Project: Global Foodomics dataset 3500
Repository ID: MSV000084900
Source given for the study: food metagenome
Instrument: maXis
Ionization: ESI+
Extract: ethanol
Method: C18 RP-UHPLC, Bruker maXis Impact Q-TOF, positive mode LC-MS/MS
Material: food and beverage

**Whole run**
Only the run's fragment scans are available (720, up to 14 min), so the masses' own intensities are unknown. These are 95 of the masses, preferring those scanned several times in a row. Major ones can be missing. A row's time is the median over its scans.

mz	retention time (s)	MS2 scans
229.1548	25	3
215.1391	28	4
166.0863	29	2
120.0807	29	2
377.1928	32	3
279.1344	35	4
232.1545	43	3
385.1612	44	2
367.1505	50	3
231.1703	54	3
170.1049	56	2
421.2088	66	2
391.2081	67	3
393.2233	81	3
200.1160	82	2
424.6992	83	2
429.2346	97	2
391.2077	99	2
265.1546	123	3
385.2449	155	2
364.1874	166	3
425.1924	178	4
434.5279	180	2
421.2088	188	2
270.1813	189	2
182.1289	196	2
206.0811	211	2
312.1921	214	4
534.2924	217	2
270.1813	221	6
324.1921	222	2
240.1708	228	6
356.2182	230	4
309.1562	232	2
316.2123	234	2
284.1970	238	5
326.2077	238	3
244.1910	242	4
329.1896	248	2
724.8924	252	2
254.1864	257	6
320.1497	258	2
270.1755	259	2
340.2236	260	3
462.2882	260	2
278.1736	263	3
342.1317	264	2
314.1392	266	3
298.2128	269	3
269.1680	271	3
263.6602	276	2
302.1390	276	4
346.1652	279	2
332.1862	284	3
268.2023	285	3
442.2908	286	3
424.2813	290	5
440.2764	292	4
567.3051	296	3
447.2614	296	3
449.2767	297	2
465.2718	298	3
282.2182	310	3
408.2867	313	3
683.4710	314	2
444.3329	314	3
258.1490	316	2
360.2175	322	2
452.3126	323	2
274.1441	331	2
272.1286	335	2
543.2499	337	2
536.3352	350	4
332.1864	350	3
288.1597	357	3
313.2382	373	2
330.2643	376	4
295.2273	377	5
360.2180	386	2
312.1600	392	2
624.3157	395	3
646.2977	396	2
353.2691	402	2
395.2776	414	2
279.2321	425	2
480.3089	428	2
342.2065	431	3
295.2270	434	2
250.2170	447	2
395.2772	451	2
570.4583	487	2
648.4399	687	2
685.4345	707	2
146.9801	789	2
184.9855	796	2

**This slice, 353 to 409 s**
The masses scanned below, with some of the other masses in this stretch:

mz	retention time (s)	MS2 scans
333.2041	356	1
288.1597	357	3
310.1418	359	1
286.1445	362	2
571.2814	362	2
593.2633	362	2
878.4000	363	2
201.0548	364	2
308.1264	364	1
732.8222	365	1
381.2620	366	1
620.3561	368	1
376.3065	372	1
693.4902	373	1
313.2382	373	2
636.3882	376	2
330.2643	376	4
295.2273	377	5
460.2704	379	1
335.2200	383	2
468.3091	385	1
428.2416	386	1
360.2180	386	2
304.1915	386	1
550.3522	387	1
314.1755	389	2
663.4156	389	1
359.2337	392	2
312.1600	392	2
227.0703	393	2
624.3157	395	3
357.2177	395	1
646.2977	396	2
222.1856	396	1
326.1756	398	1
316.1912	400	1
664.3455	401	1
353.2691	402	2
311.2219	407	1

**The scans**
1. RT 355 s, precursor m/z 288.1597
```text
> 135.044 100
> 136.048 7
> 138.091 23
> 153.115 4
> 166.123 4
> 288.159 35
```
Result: Level 2: Piperanine | C17H21NO3 | [M+H]+ | O=C(C=CCCc1ccc2c(c1)OCO2)N1CCCCC1. Compound class: Organoheterocyclic compounds > Benzodioxoles.
Peak formulas, by exact mass: 288.159 C17H22NO3+ precursor; 166.123 C10H16NO+ (*CCC=CC(=O)N1CCCCC1); 138.091 C8H12NO+ (*C=CC(=O)N1CCCCC1); 135.044 C8H7O2+ methylenedioxybenzyl or methoxybenzoyl

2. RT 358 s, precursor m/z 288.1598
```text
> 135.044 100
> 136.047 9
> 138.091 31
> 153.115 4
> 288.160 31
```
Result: [M+H]+, C17H21NO3, c1c(CCC=CC(=O)N2CCCCC2)ccc2c1OCO2, Piperanine [level 2]. Belongs to Organoheterocyclic compounds > Benzodioxoles.
Peak formulas, by exact mass: 288.160 C17H22NO3+ precursor; 138.091 C8H12NO+ (*C=CC(=O)N1CCCCC1); 135.044 C8H7O2+ methylenedioxybenzyl or methoxybenzoyl

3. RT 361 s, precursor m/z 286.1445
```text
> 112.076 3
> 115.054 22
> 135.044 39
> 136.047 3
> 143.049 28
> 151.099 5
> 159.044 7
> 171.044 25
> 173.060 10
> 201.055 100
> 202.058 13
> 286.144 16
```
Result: Piperine, C17H19NO3, [M+H]+, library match (level 2). SMILES O=C(C=CC=Cc1ccc2c(c1)OCO2)N1CCCCC1. Class: Alkaloids and derivatives.
Peak formulas, by exact mass: 286.144 C17H20NO3+ precursor; 201.055 C12H9O3+ (*C(=O)C=CC=Cc1ccc2c(c1)OCO2); 173.060 C11H9O2+ (*C=CC=Cc1ccc2c(c1)OCO2); 171.044 C11H7O2+; 159.044 C10H7O2+; 143.049 C10H7O+; 135.044 C8H7O2+; 115.054 C9H7+; 112.076 C6H10NO+ (*C(=O)N1CCCCC1)

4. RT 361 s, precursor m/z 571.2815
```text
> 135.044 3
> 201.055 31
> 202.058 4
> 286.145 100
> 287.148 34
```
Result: Composition C34H39N2O6+; not identified further. Confidence 1.00. Likely class: Benzodioxoles.
Peak formulas, by exact mass: 286.145 C17H20NO3+; 201.055 C12H9O3+

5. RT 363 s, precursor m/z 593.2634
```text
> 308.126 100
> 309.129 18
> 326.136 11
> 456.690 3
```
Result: Composition C34H38N2NaO6+; not identified further. Confidence 0.96.
Peak formulas, by exact mass: 326.136 C17H21NNaO4+; 308.126 C17H19NNaO3+

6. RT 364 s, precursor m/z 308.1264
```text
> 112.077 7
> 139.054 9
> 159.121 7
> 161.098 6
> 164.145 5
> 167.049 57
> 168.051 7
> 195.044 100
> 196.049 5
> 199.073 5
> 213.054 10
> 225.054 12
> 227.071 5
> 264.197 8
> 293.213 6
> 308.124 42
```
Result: [M+Na]+ of C17H19NO3, probably Piperine, O=C(C=CC=Cc1ccc2c(c1)OCO2)N1CCCCC1. Confidence 0.87. Likely class: Benzodioxoles. This ion alone may not settle the call.
Peak formulas, by exact mass: 308.124 C17H19NNaO3+ precursor; 227.071 C14H11O3+ (C3H8NNa lost); 225.054 C14H9O3+; 213.054 C13H9O3+ (C4H10NNa lost); 199.073 C11H12NaO2+; 195.044 C13H7O2+; 167.049 C12H7O+; 139.054 C11H7+

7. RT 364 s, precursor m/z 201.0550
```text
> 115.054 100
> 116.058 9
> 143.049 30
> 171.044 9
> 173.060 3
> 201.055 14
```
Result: Composition C12H9O3+; not identified further. Confidence 1.00. Likely class: Benzodioxoles.
Peak formulas, by exact mass: 201.055 C12H9O3+ precursor; 171.044 C11H7O2+ (CH2O lost); 143.049 C10H7O+ (C2H2O2 lost); 115.054 C9H7+ (C3H2O3 lost)

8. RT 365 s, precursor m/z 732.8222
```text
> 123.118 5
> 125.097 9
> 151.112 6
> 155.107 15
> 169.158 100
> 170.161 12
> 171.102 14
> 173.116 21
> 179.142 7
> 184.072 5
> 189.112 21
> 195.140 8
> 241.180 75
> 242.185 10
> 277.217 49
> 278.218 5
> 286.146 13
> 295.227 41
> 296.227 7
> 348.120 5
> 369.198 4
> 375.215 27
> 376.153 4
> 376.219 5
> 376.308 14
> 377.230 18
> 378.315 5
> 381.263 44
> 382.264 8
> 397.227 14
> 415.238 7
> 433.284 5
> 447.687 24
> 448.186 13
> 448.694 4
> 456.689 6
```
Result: Low-mass fragments fit 169.158 C11H21O+, 155.107 C9H15O2+, 151.112 C10H15O+. Formula: undetermined. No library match.

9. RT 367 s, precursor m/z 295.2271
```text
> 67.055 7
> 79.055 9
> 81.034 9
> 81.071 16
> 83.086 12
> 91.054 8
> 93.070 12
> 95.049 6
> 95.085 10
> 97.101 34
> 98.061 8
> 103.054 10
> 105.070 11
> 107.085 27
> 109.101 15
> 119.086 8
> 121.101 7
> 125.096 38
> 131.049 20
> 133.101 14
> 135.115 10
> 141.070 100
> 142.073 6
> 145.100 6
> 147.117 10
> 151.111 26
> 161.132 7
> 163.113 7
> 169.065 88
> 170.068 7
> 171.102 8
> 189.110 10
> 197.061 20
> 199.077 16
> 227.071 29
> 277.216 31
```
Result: Composition C18H31O3+; not identified further. Confidence 0.99.
Peak formulas, by exact mass: 277.216 C18H29O2+ (H2O lost); 171.102 C9H15O3+; 161.132 C12H17+; 151.111 C10H15O+; 147.117 C11H15+; 145.100 C11H13+; 141.070 C11H9+; 133.101 C10H13+; 131.049 C9H7O+; 125.096 C8H13O+; 121.101 C9H13+; 119.086 C9H11+; 109.101 C8H13+; 107.085 C8H11+; 105.070 C8H9+; 103.054 C8H7+; 97.101 C7H13+; 95.085 C7H11+; 95.049 C6H7O+; 93.070 C7H9+; 91.054 C7H7+; 83.086 C6H11+; 81.071 C6H9+; 81.034 C5H5O+; 79.055 C6H7+; 67.055 C5H7+

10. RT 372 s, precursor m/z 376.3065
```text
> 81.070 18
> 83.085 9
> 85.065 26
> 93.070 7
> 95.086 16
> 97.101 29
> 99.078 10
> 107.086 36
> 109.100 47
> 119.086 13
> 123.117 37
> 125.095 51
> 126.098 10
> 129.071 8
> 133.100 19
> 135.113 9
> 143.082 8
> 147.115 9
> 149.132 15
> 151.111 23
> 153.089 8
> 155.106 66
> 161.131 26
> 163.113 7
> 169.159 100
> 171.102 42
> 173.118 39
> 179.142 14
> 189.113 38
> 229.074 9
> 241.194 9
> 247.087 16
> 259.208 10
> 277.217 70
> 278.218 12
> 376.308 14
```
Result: Likely formula C20H38O5 ([M+NH4]+, ion C20H42NO5+). Confidence 0.93. Likely class: Fatty Acyls.
Peak formulas, by exact mass: 376.308 C20H42NO5+ precursor; 277.217 C18H29O2+; 179.142 C12H19O+; 173.118 C9H17O3+; 171.102 C9H15O3+; 169.159 C11H21O+; 163.113 C11H15O+; 155.106 C9H15O2+; 151.111 C10H15O+; 149.132 C11H17+; 125.095 C8H13O+; 123.117 C9H15+; 119.086 C9H11+; 109.100 C8H13+; 107.086 C8H11+; 97.101 C7H13+; 95.086 C7H11+; 93.070 C7H9+; 85.065 C5H9O+; 83.085 C6H11+; 81.070 C6H9+

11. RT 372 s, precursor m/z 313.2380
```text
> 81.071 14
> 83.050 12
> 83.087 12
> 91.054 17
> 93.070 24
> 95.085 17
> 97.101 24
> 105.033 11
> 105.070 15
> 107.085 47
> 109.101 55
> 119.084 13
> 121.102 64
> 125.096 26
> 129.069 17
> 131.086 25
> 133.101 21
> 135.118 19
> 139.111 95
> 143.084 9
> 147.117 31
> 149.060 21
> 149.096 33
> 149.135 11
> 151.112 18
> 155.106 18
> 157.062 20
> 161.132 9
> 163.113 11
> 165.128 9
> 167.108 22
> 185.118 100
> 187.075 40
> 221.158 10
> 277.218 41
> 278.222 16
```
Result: Composition C18H33O4+; not identified further. Confidence 1.00.
Peak formulas, by exact mass: 185.118 C10H17O3+; 163.113 C11H15O+; 161.132 C12H17+; 155.106 C9H15O2+; 151.112 C10H15O+; 149.096 C10H13O+; 149.060 C9H9O2+; 147.117 C11H15+; 139.111 C9H15O+; 133.101 C10H13+; 131.086 C10H11+; 125.096 C8H13O+; 121.102 C9H13+; 109.101 C8H13+; 107.085 C8H11+; 105.070 C8H9+; 105.033 C7H5O+; 97.101 C7H13+; 95.085 C7H11+; 93.070 C7H9+; 91.054 C7H7+; 81.071 C6H9+

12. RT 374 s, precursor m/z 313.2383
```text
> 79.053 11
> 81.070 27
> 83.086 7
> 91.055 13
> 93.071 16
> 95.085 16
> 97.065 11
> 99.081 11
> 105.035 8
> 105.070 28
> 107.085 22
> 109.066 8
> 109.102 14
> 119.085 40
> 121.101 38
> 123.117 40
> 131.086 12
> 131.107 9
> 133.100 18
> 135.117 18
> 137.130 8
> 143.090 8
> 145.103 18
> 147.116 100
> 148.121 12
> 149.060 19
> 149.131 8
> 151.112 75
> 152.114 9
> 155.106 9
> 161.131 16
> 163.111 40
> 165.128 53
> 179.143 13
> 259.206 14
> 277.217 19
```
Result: Composition C18H33O4+; not identified further. Confidence 0.99.
Peak formulas, by exact mass: 277.217 C18H29O2+ (2 H2O lost); 259.206 C18H27O+ (3 H2O lost); 179.143 C12H19O+; 165.128 C11H17O+; 163.111 C11H15O+; 155.106 C9H15O2+; 151.112 C10H15O+; 149.131 C11H17+; 149.060 C9H9O2+; 147.116 C11H15+; 135.117 C10H15+; 133.100 C10H13+; 131.107 C7H15O2+; 131.086 C10H11+; 123.117 C9H15+; 121.101 C9H13+; 119.085 C9H11+; 109.102 C8H13+; 107.085 C8H11+; 105.070 C8H9+; 99.081 C6H11O+; 97.065 C6H9O+; 95.085 C7H11+; 93.071 C7H9+; 91.055 C7H7+; 83.086 C6H11+; 81.070 C6H9+

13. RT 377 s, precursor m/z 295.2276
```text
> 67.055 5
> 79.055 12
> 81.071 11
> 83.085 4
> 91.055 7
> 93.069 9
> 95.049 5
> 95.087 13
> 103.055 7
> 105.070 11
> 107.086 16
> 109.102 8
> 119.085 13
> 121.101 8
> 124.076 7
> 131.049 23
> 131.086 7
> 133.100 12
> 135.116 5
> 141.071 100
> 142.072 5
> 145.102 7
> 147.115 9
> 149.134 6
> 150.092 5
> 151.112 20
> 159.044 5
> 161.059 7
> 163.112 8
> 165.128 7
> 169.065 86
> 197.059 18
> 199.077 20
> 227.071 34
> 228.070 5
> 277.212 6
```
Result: Composition C18H31O3+; not identified further. Confidence 0.99.
Peak formulas, by exact mass: 165.128 C11H17O+; 163.112 C11H15O+; 151.112 C10H15O+; 145.102 C11H13+; 141.071 C11H9+; 133.100 C10H13+; 131.086 C10H11+; 131.049 C9H7O+; 121.101 C9H13+; 119.085 C9H11+; 107.086 C8H11+; 105.070 C8H9+; 95.049 C6H7O+; 93.069 C7H9+; 91.055 C7H7+; 83.085 C6H11+; 79.055 C6H7+; 67.055 C5H7+

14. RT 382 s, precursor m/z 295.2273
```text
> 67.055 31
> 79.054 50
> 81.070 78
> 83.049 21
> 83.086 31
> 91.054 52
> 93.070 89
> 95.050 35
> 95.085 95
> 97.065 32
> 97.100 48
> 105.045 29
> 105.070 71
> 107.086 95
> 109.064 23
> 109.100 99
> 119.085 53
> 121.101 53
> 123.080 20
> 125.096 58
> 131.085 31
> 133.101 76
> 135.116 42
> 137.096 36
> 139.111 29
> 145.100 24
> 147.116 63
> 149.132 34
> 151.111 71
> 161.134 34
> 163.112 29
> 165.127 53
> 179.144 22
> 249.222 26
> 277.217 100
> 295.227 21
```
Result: Composition C18H31O3+; not identified further. Confidence 1.00.
Peak formulas, by exact mass: 295.227 C18H31O3+ precursor; 277.217 C18H29O2+ (H2O lost); 249.222 C17H29O+ (CH2O2 lost); 165.127 C11H17O+; 163.112 C11H15O+; 151.111 C10H15O+; 149.132 C11H17+; 147.116 C11H15+; 145.100 C11H13+; 139.111 C9H15O+; 137.096 C9H13O+; 135.116 C10H15+; 133.101 C10H13+; 131.085 C10H11+; 125.096 C8H13O+; 123.080 C8H11O+; 121.101 C9H13+; 119.085 C9H11+; 109.100 C8H13+; 107.086 C8H11+; 105.070 C8H9+; 97.100 C7H13+; 97.065 C6H9O+; 95.085 C7H11+; 95.050 C6H7O+; 93.070 C7H9+; 91.054 C7H7+; 83.086 C6H11+; 83.049 C5H7O+; 81.070 C6H9+; 79.054 C6H7+; 67.055 C5H7+

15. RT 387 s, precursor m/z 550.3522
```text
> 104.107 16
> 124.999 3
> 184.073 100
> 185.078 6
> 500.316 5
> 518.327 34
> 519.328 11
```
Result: Composition C27H53NO8P+; not identified further. Confidence 0.99. Likely class: Glycerophospholipids.
Peak formulas, by exact mass: 184.073 C5H15NO4P+; 104.107 C5H14NO+

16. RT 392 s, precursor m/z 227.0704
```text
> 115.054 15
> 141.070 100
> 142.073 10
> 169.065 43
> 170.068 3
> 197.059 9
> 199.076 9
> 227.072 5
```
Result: Composition C14H11O3+; not identified further. Confidence 0.99.
Peak formulas, by exact mass: 227.072 C14H11O3+ precursor; 199.076 C13H11O2+ (CO lost); 197.059 C13H9O2+ (CH2O lost); 169.065 C12H9O+ (C2H2O2 lost); 141.070 C11H9+ (C3H2O3 lost); 115.054 C9H7+

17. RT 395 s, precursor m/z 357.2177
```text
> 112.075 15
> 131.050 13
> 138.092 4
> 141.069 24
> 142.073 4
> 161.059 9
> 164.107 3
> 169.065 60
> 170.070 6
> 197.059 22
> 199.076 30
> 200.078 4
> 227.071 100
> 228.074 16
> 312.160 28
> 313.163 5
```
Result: Likely formula C21H28N2O3 ([M+H]+, ion C21H29N2O3+). Confidence 0.88. Likely class: Benzodioxoles.
Peak formulas, by exact mass: 312.160 C19H22NO3+ (C2H7N lost); 227.071 C14H11O3+; 199.076 C13H11O2+; 197.059 C13H9O2+; 169.065 C12H9O+; 161.059 C10H9O2+; 141.069 C11H9+; 112.075 C6H10NO+

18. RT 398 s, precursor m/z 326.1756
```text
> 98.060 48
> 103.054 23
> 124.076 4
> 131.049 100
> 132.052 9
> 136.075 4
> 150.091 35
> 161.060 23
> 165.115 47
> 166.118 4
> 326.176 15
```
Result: Composition C20H24NO3+; not identified further. Confidence 1.00. Likely class: Benzodioxoles.
Peak formulas, by exact mass: 326.176 C20H24NO3+ precursor; 165.115 C10H15NO+•; 161.060 C10H9O2+; 150.091 C9H12NO+; 131.049 C9H7O+; 124.076 C7H10NO+; 103.054 C8H7+; 98.060 C5H8NO+

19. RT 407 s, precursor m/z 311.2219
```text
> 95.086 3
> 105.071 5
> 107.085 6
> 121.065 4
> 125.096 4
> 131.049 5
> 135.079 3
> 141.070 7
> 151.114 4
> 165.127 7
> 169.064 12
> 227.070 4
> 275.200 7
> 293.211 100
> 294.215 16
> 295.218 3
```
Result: Likely formula C18H30O4 ([M+H]+, ion C18H31O4+). Confidence 0.93.
Peak formulas, by exact mass: 293.211 C18H29O3+ (H2O lost); 275.200 C18H27O2+ (2 H2O lost); 165.127 C11H17O+; 141.070 C11H9+; 131.049 C9H7O+; 121.065 C8H9O+; 107.085 C8H11+

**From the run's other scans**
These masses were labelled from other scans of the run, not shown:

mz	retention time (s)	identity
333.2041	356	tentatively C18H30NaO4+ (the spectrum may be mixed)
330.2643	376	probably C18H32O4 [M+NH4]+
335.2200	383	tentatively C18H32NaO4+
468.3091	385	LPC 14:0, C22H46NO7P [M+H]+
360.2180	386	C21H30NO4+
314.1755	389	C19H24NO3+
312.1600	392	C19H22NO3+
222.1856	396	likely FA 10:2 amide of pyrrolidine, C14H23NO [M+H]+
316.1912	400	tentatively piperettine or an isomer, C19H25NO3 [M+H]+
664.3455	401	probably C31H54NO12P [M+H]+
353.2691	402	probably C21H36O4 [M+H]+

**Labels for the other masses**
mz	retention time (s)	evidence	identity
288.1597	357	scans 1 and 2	putatively Piperanine, C17H21NO3 [M+H]+
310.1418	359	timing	probably [M+Na]+ of the molecule that gives 288.1597 (putatively Piperanine)
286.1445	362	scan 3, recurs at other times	putatively Piperine, C17H19NO3 [M+H]+ (perhaps background, or a peak's tail)
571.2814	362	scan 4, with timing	probably [2M+H]+ of the molecule that gives 308.1264 (likely Piperine)
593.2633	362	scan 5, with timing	probably [2M+Na]+ of the molecule that gives 308.1264 (likely Piperine)
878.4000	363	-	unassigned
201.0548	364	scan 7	C12H9O3+
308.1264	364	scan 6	likely Piperine, C17H19NO3 [M+Na]+
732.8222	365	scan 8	unassigned
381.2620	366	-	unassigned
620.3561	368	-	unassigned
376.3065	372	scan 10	probably C20H38O5 [M+NH4]+
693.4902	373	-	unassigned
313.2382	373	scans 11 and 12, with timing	probably [M+H]+ of the molecule that gives 330.2643 (C18H32O4)
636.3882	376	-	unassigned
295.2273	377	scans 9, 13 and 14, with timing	probably [M+H-H2O]+ of the molecule that gives 330.2643 (C18H32O4)
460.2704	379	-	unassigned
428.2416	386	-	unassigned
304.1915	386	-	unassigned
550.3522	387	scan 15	C27H53NO8P+
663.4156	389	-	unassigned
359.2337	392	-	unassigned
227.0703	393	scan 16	C14H11O3+
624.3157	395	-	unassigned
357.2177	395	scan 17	probably C21H28N2O3 [M+H]+
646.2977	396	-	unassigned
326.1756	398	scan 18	C20H24NO3+
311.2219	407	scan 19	probably C18H30O4 [M+H]+

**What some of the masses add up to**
- At 357 s, 2 masses probably come from one molecule, putatively Piperanine (C17H21NO3): 288.1597 [M+H]+ and 310.1418 [M+Na]+.
- At 364 s, 3 masses probably come from one molecule, likely Piperine (C17H19NO3): 308.1264 [M+Na]+, 571.2814 [2M+H]+ and 593.2633 [2M+Na]+.
- At 376 s, 3 masses probably come from one molecule, C18H32O4: 330.2643 [M+NH4]+, 313.2382 [M+H]+ and 295.2273 [M+H-H2O]+.